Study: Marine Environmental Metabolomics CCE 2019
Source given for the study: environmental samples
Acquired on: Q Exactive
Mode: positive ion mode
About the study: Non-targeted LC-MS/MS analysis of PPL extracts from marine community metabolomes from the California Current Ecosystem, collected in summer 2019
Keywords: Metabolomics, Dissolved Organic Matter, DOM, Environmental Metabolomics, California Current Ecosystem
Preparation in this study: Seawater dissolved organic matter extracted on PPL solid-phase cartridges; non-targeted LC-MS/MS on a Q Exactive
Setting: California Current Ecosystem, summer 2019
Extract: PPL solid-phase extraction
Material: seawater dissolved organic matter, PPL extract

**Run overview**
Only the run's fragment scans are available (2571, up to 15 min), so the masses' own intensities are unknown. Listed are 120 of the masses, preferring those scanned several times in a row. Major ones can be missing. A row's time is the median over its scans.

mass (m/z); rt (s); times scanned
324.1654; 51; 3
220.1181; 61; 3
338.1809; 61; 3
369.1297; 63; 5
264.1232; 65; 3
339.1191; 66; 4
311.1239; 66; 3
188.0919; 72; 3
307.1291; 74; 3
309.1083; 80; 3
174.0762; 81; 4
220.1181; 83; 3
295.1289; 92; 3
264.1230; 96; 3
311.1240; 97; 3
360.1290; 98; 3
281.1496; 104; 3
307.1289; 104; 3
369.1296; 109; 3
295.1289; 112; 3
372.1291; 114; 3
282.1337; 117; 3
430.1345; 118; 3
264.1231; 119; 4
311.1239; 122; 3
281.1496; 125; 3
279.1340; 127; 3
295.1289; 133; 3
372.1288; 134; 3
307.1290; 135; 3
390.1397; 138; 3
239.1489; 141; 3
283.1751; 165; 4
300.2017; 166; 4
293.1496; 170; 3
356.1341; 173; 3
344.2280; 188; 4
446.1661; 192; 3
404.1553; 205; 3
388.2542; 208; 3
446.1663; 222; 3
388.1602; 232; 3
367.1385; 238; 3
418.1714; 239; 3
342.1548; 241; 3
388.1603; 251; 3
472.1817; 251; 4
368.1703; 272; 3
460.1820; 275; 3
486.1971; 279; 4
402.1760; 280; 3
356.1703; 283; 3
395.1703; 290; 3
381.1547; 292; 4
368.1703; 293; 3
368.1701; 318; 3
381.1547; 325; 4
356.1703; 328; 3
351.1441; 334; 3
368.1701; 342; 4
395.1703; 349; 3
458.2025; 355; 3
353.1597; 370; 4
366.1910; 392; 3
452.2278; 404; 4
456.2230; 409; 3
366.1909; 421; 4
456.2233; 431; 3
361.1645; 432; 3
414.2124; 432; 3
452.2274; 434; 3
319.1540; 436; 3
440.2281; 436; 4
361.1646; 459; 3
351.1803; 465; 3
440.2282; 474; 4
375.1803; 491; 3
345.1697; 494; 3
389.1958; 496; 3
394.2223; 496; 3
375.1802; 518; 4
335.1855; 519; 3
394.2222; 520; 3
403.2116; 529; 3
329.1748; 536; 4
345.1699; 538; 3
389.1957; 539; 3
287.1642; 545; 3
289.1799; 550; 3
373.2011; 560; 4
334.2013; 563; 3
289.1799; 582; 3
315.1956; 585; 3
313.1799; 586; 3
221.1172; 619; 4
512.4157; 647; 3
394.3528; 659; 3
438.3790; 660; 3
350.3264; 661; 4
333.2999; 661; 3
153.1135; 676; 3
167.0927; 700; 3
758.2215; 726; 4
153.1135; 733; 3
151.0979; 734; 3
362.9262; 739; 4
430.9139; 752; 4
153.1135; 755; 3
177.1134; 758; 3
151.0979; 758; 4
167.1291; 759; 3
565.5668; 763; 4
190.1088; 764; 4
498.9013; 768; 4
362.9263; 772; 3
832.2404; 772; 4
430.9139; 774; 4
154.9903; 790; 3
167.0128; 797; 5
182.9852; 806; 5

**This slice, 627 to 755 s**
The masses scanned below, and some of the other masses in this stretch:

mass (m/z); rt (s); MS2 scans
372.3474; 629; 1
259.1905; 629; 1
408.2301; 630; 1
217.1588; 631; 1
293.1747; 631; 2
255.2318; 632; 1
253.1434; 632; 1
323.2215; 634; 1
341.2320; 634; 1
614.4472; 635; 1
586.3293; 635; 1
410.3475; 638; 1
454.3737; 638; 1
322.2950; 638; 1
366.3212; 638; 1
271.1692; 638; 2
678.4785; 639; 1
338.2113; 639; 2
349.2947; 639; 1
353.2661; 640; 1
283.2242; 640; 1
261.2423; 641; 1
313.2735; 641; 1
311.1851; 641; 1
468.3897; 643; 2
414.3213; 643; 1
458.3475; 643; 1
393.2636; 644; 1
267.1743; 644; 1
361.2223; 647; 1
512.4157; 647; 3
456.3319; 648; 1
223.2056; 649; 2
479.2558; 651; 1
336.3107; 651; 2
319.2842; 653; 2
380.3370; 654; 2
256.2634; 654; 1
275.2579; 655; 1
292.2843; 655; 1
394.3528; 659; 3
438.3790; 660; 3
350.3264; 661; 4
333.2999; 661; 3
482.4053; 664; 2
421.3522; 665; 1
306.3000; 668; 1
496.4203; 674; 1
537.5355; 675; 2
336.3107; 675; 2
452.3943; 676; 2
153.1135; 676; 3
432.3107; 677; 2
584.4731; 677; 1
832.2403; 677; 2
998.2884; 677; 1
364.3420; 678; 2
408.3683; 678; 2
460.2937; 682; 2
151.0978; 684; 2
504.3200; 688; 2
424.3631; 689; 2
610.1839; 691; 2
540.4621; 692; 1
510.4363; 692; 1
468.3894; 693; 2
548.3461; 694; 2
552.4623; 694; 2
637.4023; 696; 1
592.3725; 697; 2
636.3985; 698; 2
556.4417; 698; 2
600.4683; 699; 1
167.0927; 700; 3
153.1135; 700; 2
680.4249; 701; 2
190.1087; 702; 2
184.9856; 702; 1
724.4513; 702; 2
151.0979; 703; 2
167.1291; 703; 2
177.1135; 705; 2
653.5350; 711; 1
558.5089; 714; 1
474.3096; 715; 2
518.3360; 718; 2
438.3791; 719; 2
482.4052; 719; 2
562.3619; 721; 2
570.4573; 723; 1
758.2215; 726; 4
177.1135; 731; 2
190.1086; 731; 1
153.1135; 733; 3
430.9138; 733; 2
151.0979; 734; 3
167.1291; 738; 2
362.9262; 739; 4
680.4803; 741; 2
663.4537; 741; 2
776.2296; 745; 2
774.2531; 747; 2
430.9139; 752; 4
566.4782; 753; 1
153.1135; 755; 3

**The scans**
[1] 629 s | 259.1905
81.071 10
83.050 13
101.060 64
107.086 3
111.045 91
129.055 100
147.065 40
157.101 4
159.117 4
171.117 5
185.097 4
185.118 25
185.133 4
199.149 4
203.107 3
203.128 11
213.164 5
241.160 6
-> C14H27O4+; most likely C14H26O4 as [M+H]+. No structure assigned. (p = 0.98).
Fragment ions:
  203.128 C10H19O4+ (loss of C4H8)
  185.118 C10H17O3+ (loss of C4H10O)
  171.117 C13H15+
  147.065 C6H11O4+ (loss of C8H16)
  129.055 C6H9O3+ (loss of C8H18O)
  111.045 C6H7O2+
  101.060 C5H9O2+ (loss of C9H18O2)
  83.050 C5H7O+ (loss of C9H20O3)
  81.071 C6H9+ (loss of C8H18O4)

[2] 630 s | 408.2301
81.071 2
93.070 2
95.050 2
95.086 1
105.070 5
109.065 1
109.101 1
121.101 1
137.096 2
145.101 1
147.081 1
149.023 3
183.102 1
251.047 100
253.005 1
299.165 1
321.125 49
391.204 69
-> C22H35NO4P+; most likely C22H31O4P as [M+NH4]+. No structure assigned. (p = 0.93).
Fragment ions:
  391.204 C22H32O4P+ (loss of NH3)
  321.125 C17H22O4P+ (loss of C5H13N)
  251.047 C12H12O4P+ (loss of C10H23N)
  105.070 C8H9+

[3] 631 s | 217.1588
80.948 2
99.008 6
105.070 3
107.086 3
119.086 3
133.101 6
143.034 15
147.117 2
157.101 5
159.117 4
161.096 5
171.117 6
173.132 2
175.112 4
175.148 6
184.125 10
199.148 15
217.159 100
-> Ion formula C15H21O+; adduct and structure open. (p = 1.00).
Fragment ions:
  217.159 C15H21O+ precursor
  199.148 C15H19+ (loss of H2O)
  184.125 C14H16+•
  175.148 C13H19+ (loss of C2H2O)
  175.112 C12H15O+ (loss of C3H6)
  173.132 C13H17+ (loss of C2H4O)
  171.117 C13H15+ (loss of C2H6O)
  161.096 C11H13O+ (loss of C4H8)
  159.117 C12H15+ (loss of C3H6O)
  147.117 C11H15+ (loss of C4H6O)
  133.101 C10H13+ (loss of C5H8O)
  119.086 C9H11+ (loss of C6H10O)
  107.086 C8H11+ (loss of C7H10O)
  105.070 C8H9+ (loss of C7H12O)

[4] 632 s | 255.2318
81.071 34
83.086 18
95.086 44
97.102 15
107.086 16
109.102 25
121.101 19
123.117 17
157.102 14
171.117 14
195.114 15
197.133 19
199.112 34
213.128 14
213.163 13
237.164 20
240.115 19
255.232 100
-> Ion formula C16H31O2+; adduct and structure open.

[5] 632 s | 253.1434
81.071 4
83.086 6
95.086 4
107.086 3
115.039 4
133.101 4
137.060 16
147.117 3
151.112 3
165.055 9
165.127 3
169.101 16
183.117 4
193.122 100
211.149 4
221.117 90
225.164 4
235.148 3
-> C14H21O4+; most likely C14H20O4 as [M+H]+. No structure assigned. (p = 0.96).
Fragment ions:
  221.117 C13H17O3+ (loss of CH4O)
  193.122 C12H17O2+ (loss of C2H4O2)
  169.101 C13H13+
  165.055 C9H9O3+ (loss of C5H12O)
  137.060 C8H9O2+ (loss of C6H12O2)
  115.039 C5H7O3+ (loss of C9H14O)
  95.086 C7H11+ (loss of C7H10O4)
  83.086 C6H11+ (loss of C8H10O4)
  81.071 C6H9+ (loss of C8H12O4)
Structure candidates for C14H20O4 [M+H]+, most likely first:
  0.09 COC(=O)CCC(=O)C1=C(C)C(=O)CCC1(C)C (in silico)
  0.07 COC(=O)C1(C)CC2C(=O)CC1(C)C(=O)C2(C)C
  0.84 not listed

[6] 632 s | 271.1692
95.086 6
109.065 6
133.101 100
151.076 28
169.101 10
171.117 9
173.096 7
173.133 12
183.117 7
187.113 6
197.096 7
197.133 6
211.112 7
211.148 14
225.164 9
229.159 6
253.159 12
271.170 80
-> Ion formula C18H23O2+; adduct and structure open. (p = 1.00).
Fragment ions:
  271.170 C18H23O2+ precursor
  253.159 C18H21O+ (loss of H2O)
  229.159 C16H21O+ (loss of C2H2O)
  225.164 C17H21+ (loss of CH2O2)
  211.148 C16H19+ (loss of C2H4O2)
  211.112 C15H15O+ (loss of C3H8O)
  197.133 C15H17+ (loss of C3H6O2)
  197.096 C14H13O+ (loss of C4H10O)
  187.113 C13H15O+ (loss of C5H8O)
  183.117 C14H15+ (loss of C4H8O2)
  173.133 C13H17+ (loss of C5H6O2)
  171.117 C13H15+ (loss of C5H8O2)
  169.101 C13H13+ (loss of C5H10O2)
  151.076 C9H11O2+ (loss of C9H12)
  133.101 C10H13+ (loss of C8H10O2)
  109.065 C7H9O+ (loss of C11H14O)
  95.086 C7H11+ (loss of C11H12O2)

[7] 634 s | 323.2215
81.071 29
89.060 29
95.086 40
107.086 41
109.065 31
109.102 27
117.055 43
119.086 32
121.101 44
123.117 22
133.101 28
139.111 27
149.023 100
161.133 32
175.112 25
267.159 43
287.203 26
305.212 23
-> Ion formula C19H31O4+; adduct and structure open. (p = 1.00).
Fragment ions:
  305.212 C19H29O3+ (loss of H2O)
  267.159 C15H23O4+ (loss of C4H8)
  175.112 C12H15O+ (loss of C7H16O3)
  161.133 C12H17+ (loss of C7H14O4)
  149.023 C8H5O3+
  139.111 C9H15O+ (loss of C10H16O3)
  133.101 C10H13+ (loss of C9H18O4)
  123.117 C9H15+
  121.101 C9H13+
  119.086 C9H11+
  117.055 C5H9O3+
  109.102 C8H13+
  109.065 C7H9O+
  107.086 C8H11+
  95.086 C7H11+
  81.071 C6H9+

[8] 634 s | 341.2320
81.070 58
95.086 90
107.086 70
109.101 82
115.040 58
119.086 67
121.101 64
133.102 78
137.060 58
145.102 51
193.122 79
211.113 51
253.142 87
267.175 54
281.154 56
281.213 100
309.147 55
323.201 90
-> C19H33O5+; most likely C19H32O5 as [M+H]+. No structure assigned. (p = 0.74).
Fragment ions:
  137.060 C8H9O2+
  133.102 C10H13+
  121.101 C9H13+
  119.086 C9H11+
  115.040 C5H7O3+
  109.101 C8H13+
  107.086 C8H11+
  95.086 C7H11+
  81.070 C6H9+

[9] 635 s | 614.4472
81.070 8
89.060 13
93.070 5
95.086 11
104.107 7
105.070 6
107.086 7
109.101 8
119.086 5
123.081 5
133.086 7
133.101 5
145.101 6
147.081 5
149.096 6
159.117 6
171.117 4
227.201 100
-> [M+NH4]+ of C30H60O11; probably CCCCCCCCCCCC(=O)OCCOCCOCCOCCOCCOCCOCCOCCOCCO or a near isomer. (p = 0.73).
Fragment ions:
  227.201 C14H27O2+
  171.117 C13H15+
  159.117 C12H15+
  149.096 C10H13O+
  147.081 C10H11O+
  133.101 C10H13+
  133.086 C6H13O3+
  123.081 C8H11O+
  119.086 C9H11+
  109.101 C8H13+
  107.086 C8H11+
  105.070 C8H9+
  95.086 C7H11+
  93.070 C7H9+
  89.060 C4H9O2+
  81.070 C6H9+

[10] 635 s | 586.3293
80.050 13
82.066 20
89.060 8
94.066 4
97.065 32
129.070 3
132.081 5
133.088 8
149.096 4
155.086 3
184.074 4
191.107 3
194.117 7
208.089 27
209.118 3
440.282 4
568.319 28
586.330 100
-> By mass alone: 155.086 C12H11+, 149.096 C10H13O+, 132.081 C9H10N+, 129.070 C10H9+, 97.065 C6H9O+, 94.066 C6H8N+, 89.060 C4H9O2+, 82.066 C5H8N+, 80.050 C5H6N+.

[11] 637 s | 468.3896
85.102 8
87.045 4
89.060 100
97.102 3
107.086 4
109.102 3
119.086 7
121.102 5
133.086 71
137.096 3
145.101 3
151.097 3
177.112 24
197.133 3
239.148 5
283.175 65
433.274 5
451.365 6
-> C24H54NO7+; most likely C24H50O7 as [M+NH4]+. No structure assigned. (p = 0.82). Class: Organooxygen compounds.
Fragment ions:
  451.365 C24H51O7+ (loss of NH3)
  283.175 C12H27O7+ (loss of C12H27N)
  121.102 C9H13+
  119.086 C9H11+
  87.045 C4H7O2+
  85.102 C6H13+
Structure candidates for C24H50O7 [M+NH4]+, most likely first:
  0.38 Hexaethylene glycol monododecyl ether, CCCCCCCCCCCCOCCOCCOCCOCCOCCOCCO
  0.05 CCCCCCCCCCC(C)OCCOCCOCCOCCOCCOCCO (in silico)
  0.57 not listed

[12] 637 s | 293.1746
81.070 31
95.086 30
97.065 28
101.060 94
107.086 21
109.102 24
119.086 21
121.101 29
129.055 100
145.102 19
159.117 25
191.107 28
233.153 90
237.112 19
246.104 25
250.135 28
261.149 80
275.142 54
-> C17H25O4+; most likely C17H24O4 as [M+H]+. No structure assigned. (p = 0.83).
Fragment ions:
  261.149 C16H21O3+ (loss of CH4O)
  237.112 C13H17O4+ (loss of C4H8)
  191.107 C12H15O2+ (loss of C5H10O2)
  159.117 C12H15+ (loss of C5H10O4)
  129.055 C6H9O3+ (loss of C11H16O)
  121.101 C9H13+ (loss of C8H12O4)
  119.086 C9H11+ (loss of C8H14O4)
  109.102 C8H13+ (loss of C9H12O4)
  107.086 C8H11+ (loss of C9H14O4)
  101.060 C5H9O2+ (loss of C12H16O2)
  97.065 C6H9O+ (loss of C11H16O3)
  95.086 C7H11+ (loss of C10H14O4)
  81.070 C6H9+

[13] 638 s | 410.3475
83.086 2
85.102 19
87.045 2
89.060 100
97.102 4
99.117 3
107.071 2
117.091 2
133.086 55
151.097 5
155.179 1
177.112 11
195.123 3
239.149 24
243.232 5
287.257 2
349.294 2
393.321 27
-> Tentatively 2-[2-[2-[2-(2-undecoxyethoxy)ethoxy]ethoxy]ethoxy]ethanol, CCCCCCCCCCCOCCOCCOCCOCCOCCO or a related isomer (C21H44O6, [M+NH4]+). (p = 0.66). Class: Organooxygen compounds.
Fragment ions:
  393.321 C21H45O6+ (loss of NH3)
  239.149 C10H23O6+ (loss of C11H25N)
  151.097 C6H15O4+
  97.102 C7H13+
  85.102 C6H13+

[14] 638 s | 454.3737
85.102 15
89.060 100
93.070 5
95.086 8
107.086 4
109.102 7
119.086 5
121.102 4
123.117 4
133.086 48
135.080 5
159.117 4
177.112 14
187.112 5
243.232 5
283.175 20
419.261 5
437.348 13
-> Tentatively CCCCCCCCCCCOCCOCCOCCOCCOCCOCCO or a related isomer (C23H48O7, [M+NH4]+). (p = 0.63).
Fragment ions:
  437.348 C23H49O7+ (loss of NH3)
  283.175 C12H27O7+ (loss of C11H25N)
  243.232 C15H31O2+
  187.112 C13H15O+
  177.112 C8H17O4+
  159.117 C12H15+
  135.080 C9H11O+
  133.086 C6H13O3+
  123.117 C9H15+
  121.102 C9H13+
  119.086 C9H11+
  109.102 C8H13+
  107.086 C8H11+
  95.086 C7H11+
  93.070 C7H9+
  89.060 C4H9O2+
  85.102 C6H13+

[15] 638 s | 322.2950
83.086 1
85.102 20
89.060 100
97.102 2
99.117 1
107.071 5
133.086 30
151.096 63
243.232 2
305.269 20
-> Tentatively 2-[2-(2-undecoxyethoxy)ethoxy]ethanol, CCCCCCCCCCCOCCOCCOCCO or a related isomer (C17H36O4, [M+NH4]+). (p = 0.69). Class: Organooxygen compounds.
Fragment ions:
  151.096 C6H15O4+ (loss of C11H25N)
  107.071 C4H11O3+
  85.102 C6H13+

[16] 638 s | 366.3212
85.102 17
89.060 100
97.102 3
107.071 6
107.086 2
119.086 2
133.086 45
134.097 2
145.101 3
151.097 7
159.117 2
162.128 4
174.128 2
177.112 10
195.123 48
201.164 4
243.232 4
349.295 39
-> Tentatively 2-[2-[2-(2-undecoxyethoxy)ethoxy]ethoxy]ethanol, CCCCCCCCCCCOCCOCCOCCOCCO or a related isomer (C19H40O5, [M+NH4]+). (p = 0.51).
Fragment ions:
  349.295 C19H41O5+ (loss of NH3)
  201.164 C15H21+
  195.123 C8H19O5+ (loss of C11H25N)
  151.097 C6H15O4+
  107.071 C4H11O3+
  85.102 C6H13+
Structure candidates for C19H40O5 [M+NH4]+, most likely first:
  0.27 2-[2-[2-(2-undecoxyethoxy)ethoxy]ethoxy]ethanol, CCCCCCCCCCCOCCOCCOCCOCCO
  0.73 not listed

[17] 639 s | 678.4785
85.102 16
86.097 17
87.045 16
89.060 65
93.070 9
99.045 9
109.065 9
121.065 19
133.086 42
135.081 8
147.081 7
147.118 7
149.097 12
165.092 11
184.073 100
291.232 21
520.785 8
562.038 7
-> By mass alone: 165.092 C10H13O2+, 149.097 C10H13O+, 147.118 C11H15+, 135.081 C9H11O+, 133.086 C6H13O3+, 121.065 C8H9O+, 109.065 C7H9O+, 99.045 C5H7O2+, 93.070 C7H9+, 89.060 C4H9O2+, 87.045 C4H7O2+, 86.097 C5H12N+, 85.102 C6H13+.

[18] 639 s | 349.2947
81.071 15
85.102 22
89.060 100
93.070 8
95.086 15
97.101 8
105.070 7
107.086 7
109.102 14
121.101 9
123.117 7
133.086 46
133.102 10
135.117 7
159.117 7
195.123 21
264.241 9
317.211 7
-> Elutes with scan 16, and together they fit one molecule, C19H40O5, as [M+NH4]+ there and [M+H]+ here. Tentatively 2-[2-[2-(2-undecoxyethoxy)ethoxy]ethoxy]ethanol, CCCCCCCCCCCOCCOCCOCCOCCO or a related isomer (C19H40O5, [M+H]+). (p = 0.52).
Fragment ions:
  195.123 C8H19O5+ (loss of C11H22)
  159.117 C12H15+
  135.117 C10H15+
  133.102 C10H13+
  123.117 C9H15+
  121.101 C9H13+
  109.102 C8H13+
  107.086 C8H11+
  105.070 C8H9+
  97.101 C7H13+
  95.086 C7H11+
  93.070 C7H9+
  85.102 C6H13+
  81.071 C6H9+

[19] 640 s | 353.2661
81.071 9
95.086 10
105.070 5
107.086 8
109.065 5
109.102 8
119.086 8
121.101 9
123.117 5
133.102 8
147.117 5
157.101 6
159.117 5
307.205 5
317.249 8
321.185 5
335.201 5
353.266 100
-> Tentatively the lipid MG 16:0 (C19H38O4, [M+Na]+). This ion alone may not settle the call. (p = 0.60).
Fragment ions:
  353.266 C19H38NaO4+ precursor
  159.117 C12H15+
  147.117 C11H15+
  133.102 C10H13+
  123.117 C9H15+
  121.101 C9H13+
  119.086 C9H11+
  109.102 C8H13+
  109.065 C7H9O+
  107.086 C8H11+
  105.070 C8H9+
  95.086 C7H11+
  81.071 C6H9+

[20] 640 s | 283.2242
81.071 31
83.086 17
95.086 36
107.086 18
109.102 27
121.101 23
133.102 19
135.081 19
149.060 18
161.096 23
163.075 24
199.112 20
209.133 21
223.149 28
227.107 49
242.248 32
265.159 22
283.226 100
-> Ion formula C15H32NaO3+; adduct and structure open. This ion alone may not settle the call.

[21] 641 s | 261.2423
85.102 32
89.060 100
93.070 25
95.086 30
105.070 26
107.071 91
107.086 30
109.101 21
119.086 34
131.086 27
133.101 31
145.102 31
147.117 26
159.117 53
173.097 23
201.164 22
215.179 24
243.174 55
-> C15H33O3+; most likely C15H32O3 as [M+H]+. No structure assigned.

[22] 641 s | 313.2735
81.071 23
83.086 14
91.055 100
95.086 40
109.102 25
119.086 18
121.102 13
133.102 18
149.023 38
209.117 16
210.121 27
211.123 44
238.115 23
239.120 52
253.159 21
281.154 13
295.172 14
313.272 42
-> C19H37O3+; most likely C19H36O3 as [M+H]+. No structure assigned. (p = 0.77).
Fragment ions:
  313.272 C19H37O3+ precursor
  133.102 C10H13+
  121.102 C9H13+
  119.086 C9H11+
  109.102 C8H13+
  95.086 C7H11+
  91.055 C7H7+
  83.086 C6H11+
  81.071 C6H9+

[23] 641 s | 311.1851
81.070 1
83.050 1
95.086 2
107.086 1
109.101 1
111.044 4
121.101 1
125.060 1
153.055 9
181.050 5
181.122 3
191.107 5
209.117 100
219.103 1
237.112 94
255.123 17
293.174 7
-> C17H27O5+; most likely C17H26O5 as [M+H]+. No structure assigned. (p = 0.83).
Fragment ions:
  255.123 C13H19O5+ (loss of C4H8)
  237.112 C13H17O4+ (loss of C4H10O)
  209.117 C12H17O3+ (loss of C5H10O2)
  191.107 C12H15O2+ (loss of C5H12O3)
  181.050 C9H9O4+ (loss of C8H18O)
  153.055 C8H9O3+ (loss of C9H18O2)

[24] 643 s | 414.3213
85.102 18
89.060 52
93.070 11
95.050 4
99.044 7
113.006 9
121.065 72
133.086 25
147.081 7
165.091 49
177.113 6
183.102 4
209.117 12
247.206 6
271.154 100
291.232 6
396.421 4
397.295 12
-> C23H44NO5+; most likely C23H40O5 as [M+NH4]+. No structure assigned. (p = 0.99).
Fragment ions:
  271.154 C14H23O5+ (loss of C9H21N)
  165.091 C10H13O2+
  147.081 C10H11O+
  121.065 C8H9O+
  99.044 C5H7O2+
  95.050 C6H7O+
  93.070 C7H9+
  85.102 C6H13+

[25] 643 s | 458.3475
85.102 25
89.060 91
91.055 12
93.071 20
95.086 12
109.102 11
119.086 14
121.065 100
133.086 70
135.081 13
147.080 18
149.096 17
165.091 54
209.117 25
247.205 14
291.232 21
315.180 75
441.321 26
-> C25H48NO6+; most likely C25H44O6 as [M+NH4]+. No structure assigned. (p = 0.97). Class: Benzene and substituted derivatives.
Fragment ions:
  441.321 C25H45O6+ (loss of NH3)
  165.091 C10H13O2+
  149.096 C10H13O+
  147.080 C10H11O+
  135.081 C9H11O+
  121.065 C8H9O+
  119.086 C9H11+
  109.102 C8H13+
  95.086 C7H11+
  93.071 C7H9+
  91.055 C7H7+
  85.102 C6H13+
Structure candidates for C25H44O6 [M+NH4]+, most likely first:
  0.28 CCCCCCC(C)(C)c1ccc(OCCOCCOCCOCCOCCO)cc1
  0.14 CCCCCCCCCc1ccc(OCCOCCOCCOCCOCCO)cc1
  0.58 not listed

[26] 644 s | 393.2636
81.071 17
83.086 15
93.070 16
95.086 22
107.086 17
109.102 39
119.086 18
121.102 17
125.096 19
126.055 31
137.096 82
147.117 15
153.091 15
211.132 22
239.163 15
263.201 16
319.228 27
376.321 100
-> By mass alone: 147.117 C11H15+, 137.096 C9H13O+, 126.055 C6H8NO2+, 125.096 C8H13O+, 121.102 C9H13+, 119.086 C9H11+, 109.102 C8H13+, 107.086 C8H11+, 95.086 C7H11+, 93.070 C7H9+, 83.086 C6H11+, 81.071 C6H9+.

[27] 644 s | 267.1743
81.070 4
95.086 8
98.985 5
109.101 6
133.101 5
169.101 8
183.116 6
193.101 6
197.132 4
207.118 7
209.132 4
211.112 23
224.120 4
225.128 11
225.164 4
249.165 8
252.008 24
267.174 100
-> Ion formula C19H23O+; adduct and structure open. (p = 1.00).
Fragment ions:
  267.174 C19H23O+ precursor
  249.165 C19H21+ (loss of H2O)
  225.164 C17H21+ (loss of C2H2O)
  225.128 C16H17O+ (loss of C3H6)
  224.120 C16H16O+•
  211.112 C15H15O+ (loss of C4H8)
  209.132 C16H17+ (loss of C3H6O)
  207.118 C16H15+ (loss of C3H8O)
  197.132 C15H17+ (loss of C4H6O)
  193.101 C15H13+ (loss of C4H10O)
  169.101 C13H13+ (loss of C6H10O)
  133.101 C10H13+ (loss of C9H10O)
  109.101 C8H13+ (loss of C11H10O)
  95.086 C7H11+ (loss of C12H12O)
  81.070 C6H9+ (loss of C13H14O)

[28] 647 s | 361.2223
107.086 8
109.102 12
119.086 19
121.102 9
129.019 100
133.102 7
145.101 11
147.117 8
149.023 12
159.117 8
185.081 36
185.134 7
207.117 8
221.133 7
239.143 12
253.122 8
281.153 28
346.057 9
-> C18H33O7+; most likely C18H32O7 as [M+H]+. No structure assigned. A better scan would help confirm this. (p = 0.73).
Fragment ions:
  185.081 C9H13O4+ (loss of C9H20O3)
  159.117 C12H15+
  149.023 C8H5O3+
  147.117 C11H15+
  133.102 C10H13+
  129.019 C5H5O4+
  121.102 C9H13+
  119.086 C9H11+
  109.102 C8H13+
  107.086 C8H11+

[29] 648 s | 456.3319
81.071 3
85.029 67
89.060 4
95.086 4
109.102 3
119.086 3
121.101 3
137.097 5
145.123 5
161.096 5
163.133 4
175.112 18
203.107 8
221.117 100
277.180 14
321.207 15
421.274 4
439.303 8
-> Tentative composition C25H46NO6+. (p = 0.88).
Fragment ions:
  221.117 C13H17O3+
  203.107 C13H15O2+
  175.112 C12H15O+
  163.133 C8H19O3+
  161.096 C11H13O+
  145.123 C8H17O2+
  137.097 C9H13O+
  95.086 C7H11+
  85.029 C4H5O2+

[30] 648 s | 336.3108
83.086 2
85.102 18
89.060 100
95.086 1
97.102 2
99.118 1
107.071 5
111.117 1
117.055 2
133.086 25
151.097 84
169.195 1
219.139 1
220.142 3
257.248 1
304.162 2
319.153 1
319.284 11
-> [M+NH4]+ of C18H38O4; probably Triethylene Glycol Monododecyl Ether, CCCCCCCCCCCCOCCOCCOCCO or a near isomer. (p = 0.72).
Fragment ions:
  319.284 C18H39O4+ (loss of NH3)
  151.097 C6H15O4+ (loss of C12H27N)
  107.071 C4H11O3+
  85.102 C6H13+

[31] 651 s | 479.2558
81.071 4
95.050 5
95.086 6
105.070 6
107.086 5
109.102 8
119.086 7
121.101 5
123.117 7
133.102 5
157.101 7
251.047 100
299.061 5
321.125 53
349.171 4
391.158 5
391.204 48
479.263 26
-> By mass alone: 123.117 C9H15+, 121.101 C9H13+, 119.086 C9H11+, 109.102 C8H13+, 107.086 C8H11+, 105.070 C8H9+, 95.086 C7H11+. Ranked ion formulas (unconfirmed): C26H40O6P+, score 0.50.

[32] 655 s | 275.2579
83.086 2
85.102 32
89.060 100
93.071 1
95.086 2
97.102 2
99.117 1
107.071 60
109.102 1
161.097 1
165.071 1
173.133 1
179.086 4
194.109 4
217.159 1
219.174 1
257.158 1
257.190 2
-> [M+H]+ of C16H34O3; probably 2-(2-dodecoxyethoxy)ethanol, CCCCCCCCCCCCOCCOCCO or a near isomer. (p = 0.75). Class: Organooxygen compounds.
Fragment ions:
  107.071 C4H11O3+ (loss of C12H24)
  85.102 C6H13+ (loss of C10H22O3)

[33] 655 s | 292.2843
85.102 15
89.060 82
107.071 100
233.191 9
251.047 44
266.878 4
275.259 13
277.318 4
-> Elutes with scan 32, and the two masses fit one molecule, C16H34O3, as [M+H]+ there and [M+NH4]+ here. Tentatively 2-(2-dodecoxyethoxy)ethanol, CCCCCCCCCCCCOCCOCCO or a related isomer (C16H34O3, [M+NH4]+). (p = 0.52).
Fragment ions:
  275.259 C16H35O3+ (loss of NH3)
  107.071 C4H11O3+ (loss of C12H27N)
  85.102 C6H13+

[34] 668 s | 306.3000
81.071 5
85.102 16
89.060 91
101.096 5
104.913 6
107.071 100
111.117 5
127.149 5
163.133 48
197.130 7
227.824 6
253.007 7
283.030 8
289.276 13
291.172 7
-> C17H40NO3+; most likely C17H36O3 as [M+NH4]+. No structure assigned. (p = 0.89).
Fragment ions:
  163.133 C8H19O3+ (loss of C9H21N)
  127.149 C9H19+
  111.117 C8H15+
  107.071 C4H11O3+ (loss of C13H29N)
  101.096 C6H13O+
  85.102 C6H13+
  81.071 C6H9+
Structure candidates for C17H36O3 [M+NH4]+, most likely first:
  0.16 2-(2-tridecoxyethoxy)ethanol, CCCCCCCCCCCCCOCCOCCO
  0.08 2-[2-(11-methyldodecoxy)ethoxy]ethanol, CC(C)CCCCCCCCCCOCCOCCO
  0.03 CCC(C)CCCCCCCCCOCCOCCO (in silico)
  0.73 not listed

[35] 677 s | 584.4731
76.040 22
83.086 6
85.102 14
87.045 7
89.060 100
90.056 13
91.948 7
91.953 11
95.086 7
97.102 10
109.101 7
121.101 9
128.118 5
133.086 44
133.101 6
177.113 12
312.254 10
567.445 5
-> Ion formula C30H66NO9+; adduct and structure open. (p = 1.00).
Fragment ions:
  312.254 C18H34NO3+
  177.113 C8H17O4+
  133.101 C10H13+
  133.086 C6H13O3+
  121.101 C9H13+
  109.101 C8H13+
  97.102 C7H13+
  95.086 C7H11+
  89.060 C4H9O2+
  87.045 C4H7O2+
  85.102 C6H13+
  83.086 C6H11+

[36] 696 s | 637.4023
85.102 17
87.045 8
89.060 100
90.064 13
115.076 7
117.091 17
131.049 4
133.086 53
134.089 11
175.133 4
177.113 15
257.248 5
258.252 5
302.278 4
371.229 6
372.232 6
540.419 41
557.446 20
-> Tentatively CCCCCCCCCCCCOCCOCCOCCOCCOCCOCCOCCOCCOS(=O)(=O)O or a related isomer (C28H58O12S, [M+NH4]+). The selected precursor is its M+1 isotope peak. (p = 0.67)

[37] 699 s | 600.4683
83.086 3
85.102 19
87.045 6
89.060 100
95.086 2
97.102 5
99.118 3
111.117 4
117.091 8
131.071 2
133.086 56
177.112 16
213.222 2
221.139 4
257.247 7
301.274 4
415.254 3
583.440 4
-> Ion formula C30H66NO10+; adduct and structure open. (p = 1.00). Class: Organooxygen compounds.
Fragment ions:
  177.112 C8H17O4+
  133.086 C6H13O3+
  117.091 C6H13O2+
  111.117 C8H15+
  97.102 C7H13+
  89.060 C4H9O2+
  87.045 C4H7O2+
  85.102 C6H13+

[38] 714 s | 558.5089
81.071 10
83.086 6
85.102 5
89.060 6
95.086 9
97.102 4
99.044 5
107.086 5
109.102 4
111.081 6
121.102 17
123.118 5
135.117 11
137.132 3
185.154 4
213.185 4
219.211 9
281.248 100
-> C33H68NO5+; most likely C33H64O5 as [M+NH4]+. No structure assigned. (p = 0.88).
Fragment ions:
  281.248 C18H33O2+
  219.211 C16H27+
  135.117 C10H15+
  123.118 C9H15+
  121.102 C9H13+
  111.081 C7H11O+
  107.086 C8H11+
  99.044 C5H7O2+
  95.086 C7H11+
  85.102 C6H13+
  83.086 C6H11+
  81.071 C6H9+

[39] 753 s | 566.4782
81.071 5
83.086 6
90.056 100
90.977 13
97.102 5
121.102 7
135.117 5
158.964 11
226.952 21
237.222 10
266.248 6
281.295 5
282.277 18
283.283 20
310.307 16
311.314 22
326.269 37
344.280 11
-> C34H64NO5+; most likely C34H63NO5 as [M+H]+. No structure assigned. (p = 0.94). Class: Carboxylic acids and derivatives.
Fragment ions:
  344.280 C19H38NO4+
  326.269 C19H36NO3+
  266.248 C17H32NO+
  237.222 C16H29O+
  135.117 C10H15+
  121.102 C9H13+
  97.102 C7H13+
  90.056 C3H8NO2+
  83.086 C6H11+
  81.071 C6H9+
Structure candidates for C34H63NO5 [M+H]+, most likely first:
  0.14 COC(=O)CNC(=O)CC(CCCCCCCCCCC(C)C)OC(=O)CCC=CCCCCCCCC(C)C (in silico)
  0.86 not listed

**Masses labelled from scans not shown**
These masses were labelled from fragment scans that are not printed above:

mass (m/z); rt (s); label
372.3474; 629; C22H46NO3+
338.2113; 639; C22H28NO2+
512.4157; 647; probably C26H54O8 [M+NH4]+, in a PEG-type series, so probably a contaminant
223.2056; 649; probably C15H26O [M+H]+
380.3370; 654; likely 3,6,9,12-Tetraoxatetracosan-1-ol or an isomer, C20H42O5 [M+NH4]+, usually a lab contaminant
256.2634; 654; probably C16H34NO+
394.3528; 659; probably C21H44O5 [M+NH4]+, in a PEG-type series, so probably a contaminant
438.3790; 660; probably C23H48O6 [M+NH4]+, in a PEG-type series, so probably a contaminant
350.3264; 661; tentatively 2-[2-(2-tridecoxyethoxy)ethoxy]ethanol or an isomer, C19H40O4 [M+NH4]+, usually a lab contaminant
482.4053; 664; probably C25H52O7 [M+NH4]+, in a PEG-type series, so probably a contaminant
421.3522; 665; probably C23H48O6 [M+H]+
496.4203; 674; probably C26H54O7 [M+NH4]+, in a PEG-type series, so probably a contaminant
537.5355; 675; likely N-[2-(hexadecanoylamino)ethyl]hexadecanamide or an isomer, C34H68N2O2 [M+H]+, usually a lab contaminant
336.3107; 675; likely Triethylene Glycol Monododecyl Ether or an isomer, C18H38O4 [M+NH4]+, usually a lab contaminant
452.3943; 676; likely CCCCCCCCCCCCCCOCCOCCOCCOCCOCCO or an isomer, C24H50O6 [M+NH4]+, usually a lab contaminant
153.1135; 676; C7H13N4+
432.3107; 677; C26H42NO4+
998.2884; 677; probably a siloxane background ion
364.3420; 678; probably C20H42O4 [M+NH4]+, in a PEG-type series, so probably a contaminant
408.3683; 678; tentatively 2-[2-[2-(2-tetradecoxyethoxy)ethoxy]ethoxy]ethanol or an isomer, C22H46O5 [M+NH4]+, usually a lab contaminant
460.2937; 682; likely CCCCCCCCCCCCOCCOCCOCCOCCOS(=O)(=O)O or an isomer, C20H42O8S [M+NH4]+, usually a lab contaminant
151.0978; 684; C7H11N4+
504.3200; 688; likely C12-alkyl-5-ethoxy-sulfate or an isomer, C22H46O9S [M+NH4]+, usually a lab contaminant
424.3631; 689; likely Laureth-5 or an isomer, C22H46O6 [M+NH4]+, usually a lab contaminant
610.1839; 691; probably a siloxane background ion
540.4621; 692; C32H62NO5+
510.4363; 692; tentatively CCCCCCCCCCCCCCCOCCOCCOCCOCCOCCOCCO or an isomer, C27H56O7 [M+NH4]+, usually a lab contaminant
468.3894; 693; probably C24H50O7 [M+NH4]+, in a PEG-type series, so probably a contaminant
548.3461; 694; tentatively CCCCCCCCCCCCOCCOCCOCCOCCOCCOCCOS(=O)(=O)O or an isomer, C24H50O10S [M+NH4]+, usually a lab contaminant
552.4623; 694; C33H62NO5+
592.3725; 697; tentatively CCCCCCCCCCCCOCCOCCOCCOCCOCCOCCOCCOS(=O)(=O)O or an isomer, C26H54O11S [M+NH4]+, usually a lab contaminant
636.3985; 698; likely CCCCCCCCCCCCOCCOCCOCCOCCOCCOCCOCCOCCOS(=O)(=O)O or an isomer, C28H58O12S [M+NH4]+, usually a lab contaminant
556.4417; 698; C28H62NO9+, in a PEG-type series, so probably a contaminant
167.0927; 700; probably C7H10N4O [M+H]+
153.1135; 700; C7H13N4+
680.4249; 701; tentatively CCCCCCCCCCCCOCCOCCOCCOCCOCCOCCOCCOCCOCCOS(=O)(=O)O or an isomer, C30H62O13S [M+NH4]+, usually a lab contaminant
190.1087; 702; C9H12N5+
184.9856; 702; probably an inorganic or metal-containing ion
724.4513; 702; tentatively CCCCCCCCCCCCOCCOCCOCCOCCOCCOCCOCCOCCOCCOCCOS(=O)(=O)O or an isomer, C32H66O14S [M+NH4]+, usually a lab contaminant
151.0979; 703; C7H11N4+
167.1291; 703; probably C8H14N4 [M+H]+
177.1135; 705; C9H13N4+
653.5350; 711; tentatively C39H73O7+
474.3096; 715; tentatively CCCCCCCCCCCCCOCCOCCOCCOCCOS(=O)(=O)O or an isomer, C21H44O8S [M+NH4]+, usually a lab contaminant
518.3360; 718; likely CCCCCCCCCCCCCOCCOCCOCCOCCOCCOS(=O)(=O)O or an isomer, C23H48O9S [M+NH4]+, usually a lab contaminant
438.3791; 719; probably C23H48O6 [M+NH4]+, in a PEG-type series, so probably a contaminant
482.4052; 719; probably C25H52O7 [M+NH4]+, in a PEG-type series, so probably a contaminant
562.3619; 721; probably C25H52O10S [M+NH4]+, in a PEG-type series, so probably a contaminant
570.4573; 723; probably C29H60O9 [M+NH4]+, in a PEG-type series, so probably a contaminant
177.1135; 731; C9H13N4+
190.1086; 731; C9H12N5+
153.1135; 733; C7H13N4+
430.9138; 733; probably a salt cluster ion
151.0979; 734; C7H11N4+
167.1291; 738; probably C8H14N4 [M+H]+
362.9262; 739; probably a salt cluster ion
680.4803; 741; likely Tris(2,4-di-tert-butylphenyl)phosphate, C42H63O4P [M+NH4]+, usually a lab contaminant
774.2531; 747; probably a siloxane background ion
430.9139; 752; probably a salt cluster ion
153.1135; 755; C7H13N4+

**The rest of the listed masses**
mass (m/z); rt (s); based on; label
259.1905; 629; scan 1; probably C14H26O4 [M+H]+
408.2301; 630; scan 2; probably C22H31O4P [M+NH4]+
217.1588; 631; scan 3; C15H21O+
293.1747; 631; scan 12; probably C17H24O4 [M+H]+
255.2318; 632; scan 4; probably C16H31O2+
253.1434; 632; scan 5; probably C14H20O4 [M+H]+
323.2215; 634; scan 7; C19H31O4+
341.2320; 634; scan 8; probably C19H32O5 [M+H]+
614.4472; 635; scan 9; likely CCCCCCCCCCCC(=O)OCCOCCOCCOCCOCCOCCOCCOCCOCCO or an isomer, C30H60O11 [M+NH4]+, usually a lab contaminant
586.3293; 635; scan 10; unassigned
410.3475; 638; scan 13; tentatively 2-[2-[2-[2-(2-undecoxyethoxy)ethoxy]ethoxy]ethoxy]ethanol or an isomer, C21H44O6 [M+NH4]+, usually a lab contaminant
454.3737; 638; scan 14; tentatively CCCCCCCCCCCOCCOCCOCCOCCOCCOCCO or an isomer, C23H48O7 [M+NH4]+, usually a lab contaminant
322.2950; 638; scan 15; tentatively 2-[2-(2-undecoxyethoxy)ethoxy]ethanol or an isomer, C17H36O4 [M+NH4]+, usually a lab contaminant
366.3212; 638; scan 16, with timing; probably [M+NH4]+ of the molecule that gives 349.2947 (C19H40O5), usually a lab contaminant
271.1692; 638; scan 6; C18H23O2+
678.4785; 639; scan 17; unassigned
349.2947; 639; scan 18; tentatively 2-[2-[2-(2-undecoxyethoxy)ethoxy]ethoxy]ethanol or an isomer, C19H40O5 [M+H]+, usually a lab contaminant
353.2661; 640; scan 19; tentatively MG 16:0, C19H38O4 [M+Na]+
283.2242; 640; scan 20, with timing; probably [M+Na]+ of the molecule that gives 261.2423 (C15H32O3)
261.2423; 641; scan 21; probably C15H32O3 [M+H]+
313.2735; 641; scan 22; probably C19H36O3 [M+H]+
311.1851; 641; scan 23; probably C17H26O5 [M+H]+
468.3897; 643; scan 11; probably C24H50O7 [M+NH4]+, in a PEG-type series, so probably a contaminant
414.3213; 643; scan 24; probably C23H40O5 [M+NH4]+
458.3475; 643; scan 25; probably C25H44O6 [M+NH4]+
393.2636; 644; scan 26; unassigned
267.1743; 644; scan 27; C19H23O+
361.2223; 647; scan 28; probably C18H32O7 [M+H]+
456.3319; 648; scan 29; tentatively C25H46NO6+
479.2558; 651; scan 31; unassigned
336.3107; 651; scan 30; likely Triethylene Glycol Monododecyl Ether or an isomer, C18H38O4 [M+NH4]+, usually a lab contaminant
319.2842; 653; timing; probably [M+H]+ of the molecule that gives 336.3107 (likely Triethylene Glycol Monododecyl Ether or an isomer), usually a lab contaminant
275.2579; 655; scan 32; likely 2-(2-dodecoxyethoxy)ethanol or an isomer, C16H34O3 [M+H]+, usually a lab contaminant
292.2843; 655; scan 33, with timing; probably [M+NH4]+ of the molecule that gives 275.2579 (likely 2-(2-dodecoxyethoxy)ethanol or an isomer), usually a lab contaminant
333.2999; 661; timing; probably [M+H]+ of the molecule that gives 350.3264 (tentatively 2-[2-(2-tridecoxyethoxy)ethoxy]ethanol or an isomer), usually a lab contaminant
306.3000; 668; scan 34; probably C17H36O3 [M+NH4]+, in a PEG-type series, so probably a contaminant
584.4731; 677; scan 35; C30H66NO9+, in a PEG-type series, so probably a contaminant
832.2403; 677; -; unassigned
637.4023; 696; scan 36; perhaps an isotope peak of C28H62NO12S+
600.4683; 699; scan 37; C30H66NO10+, in a PEG-type series, so probably a contaminant
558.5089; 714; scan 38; probably C33H64O5 [M+NH4]+
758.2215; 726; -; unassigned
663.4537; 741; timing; probably [M+H]+ of the molecule that gives 680.4803 (likely Tris(2,4-di-tert-butylphenyl)phosphate), usually a lab contaminant
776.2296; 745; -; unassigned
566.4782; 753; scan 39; probably C34H63NO5 [M+H]+

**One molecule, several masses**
- At 639 s, 2 masses probably come from one molecule, tentatively 2-[2-[2-(2-undecoxyethoxy)ethoxy]ethoxy]ethanol or an isomer (C19H40O5), usually a lab contaminant: 349.2947 [M+H]+ and 366.3212 [M+NH4]+.
- At 641 s, 2 masses probably come from one molecule, C15H32O3: 261.2423 [M+H]+ and 283.2242 [M+Na]+.
- At 651 s, 2 masses probably come from one molecule, likely Triethylene Glycol Monododecyl Ether or an isomer (C18H38O4), usually a lab contaminant: 336.3107 [M+NH4]+ and 319.2842 [M+H]+.
- At 655 s, 2 masses probably come from one molecule, likely 2-(2-dodecoxyethoxy)ethanol or an isomer (C16H34O3), usually a lab contaminant: 275.2579 [M+H]+ and 292.2843 [M+NH4]+.
- At 661 s, 2 masses probably come from one molecule, tentatively 2-[2-(2-tridecoxyethoxy)ethoxy]ethanol or an isomer (C19H40O4), usually a lab contaminant: 350.3264 [M+NH4]+ and 333.2999 [M+H]+.
- At 741 s, 2 masses probably come from one molecule, likely Tris(2,4-di-tert-butylphenyl)phosphate (C42H63O4P), usually a lab contaminant: 680.4803 [M+NH4]+ and 663.4537 [M+H]+.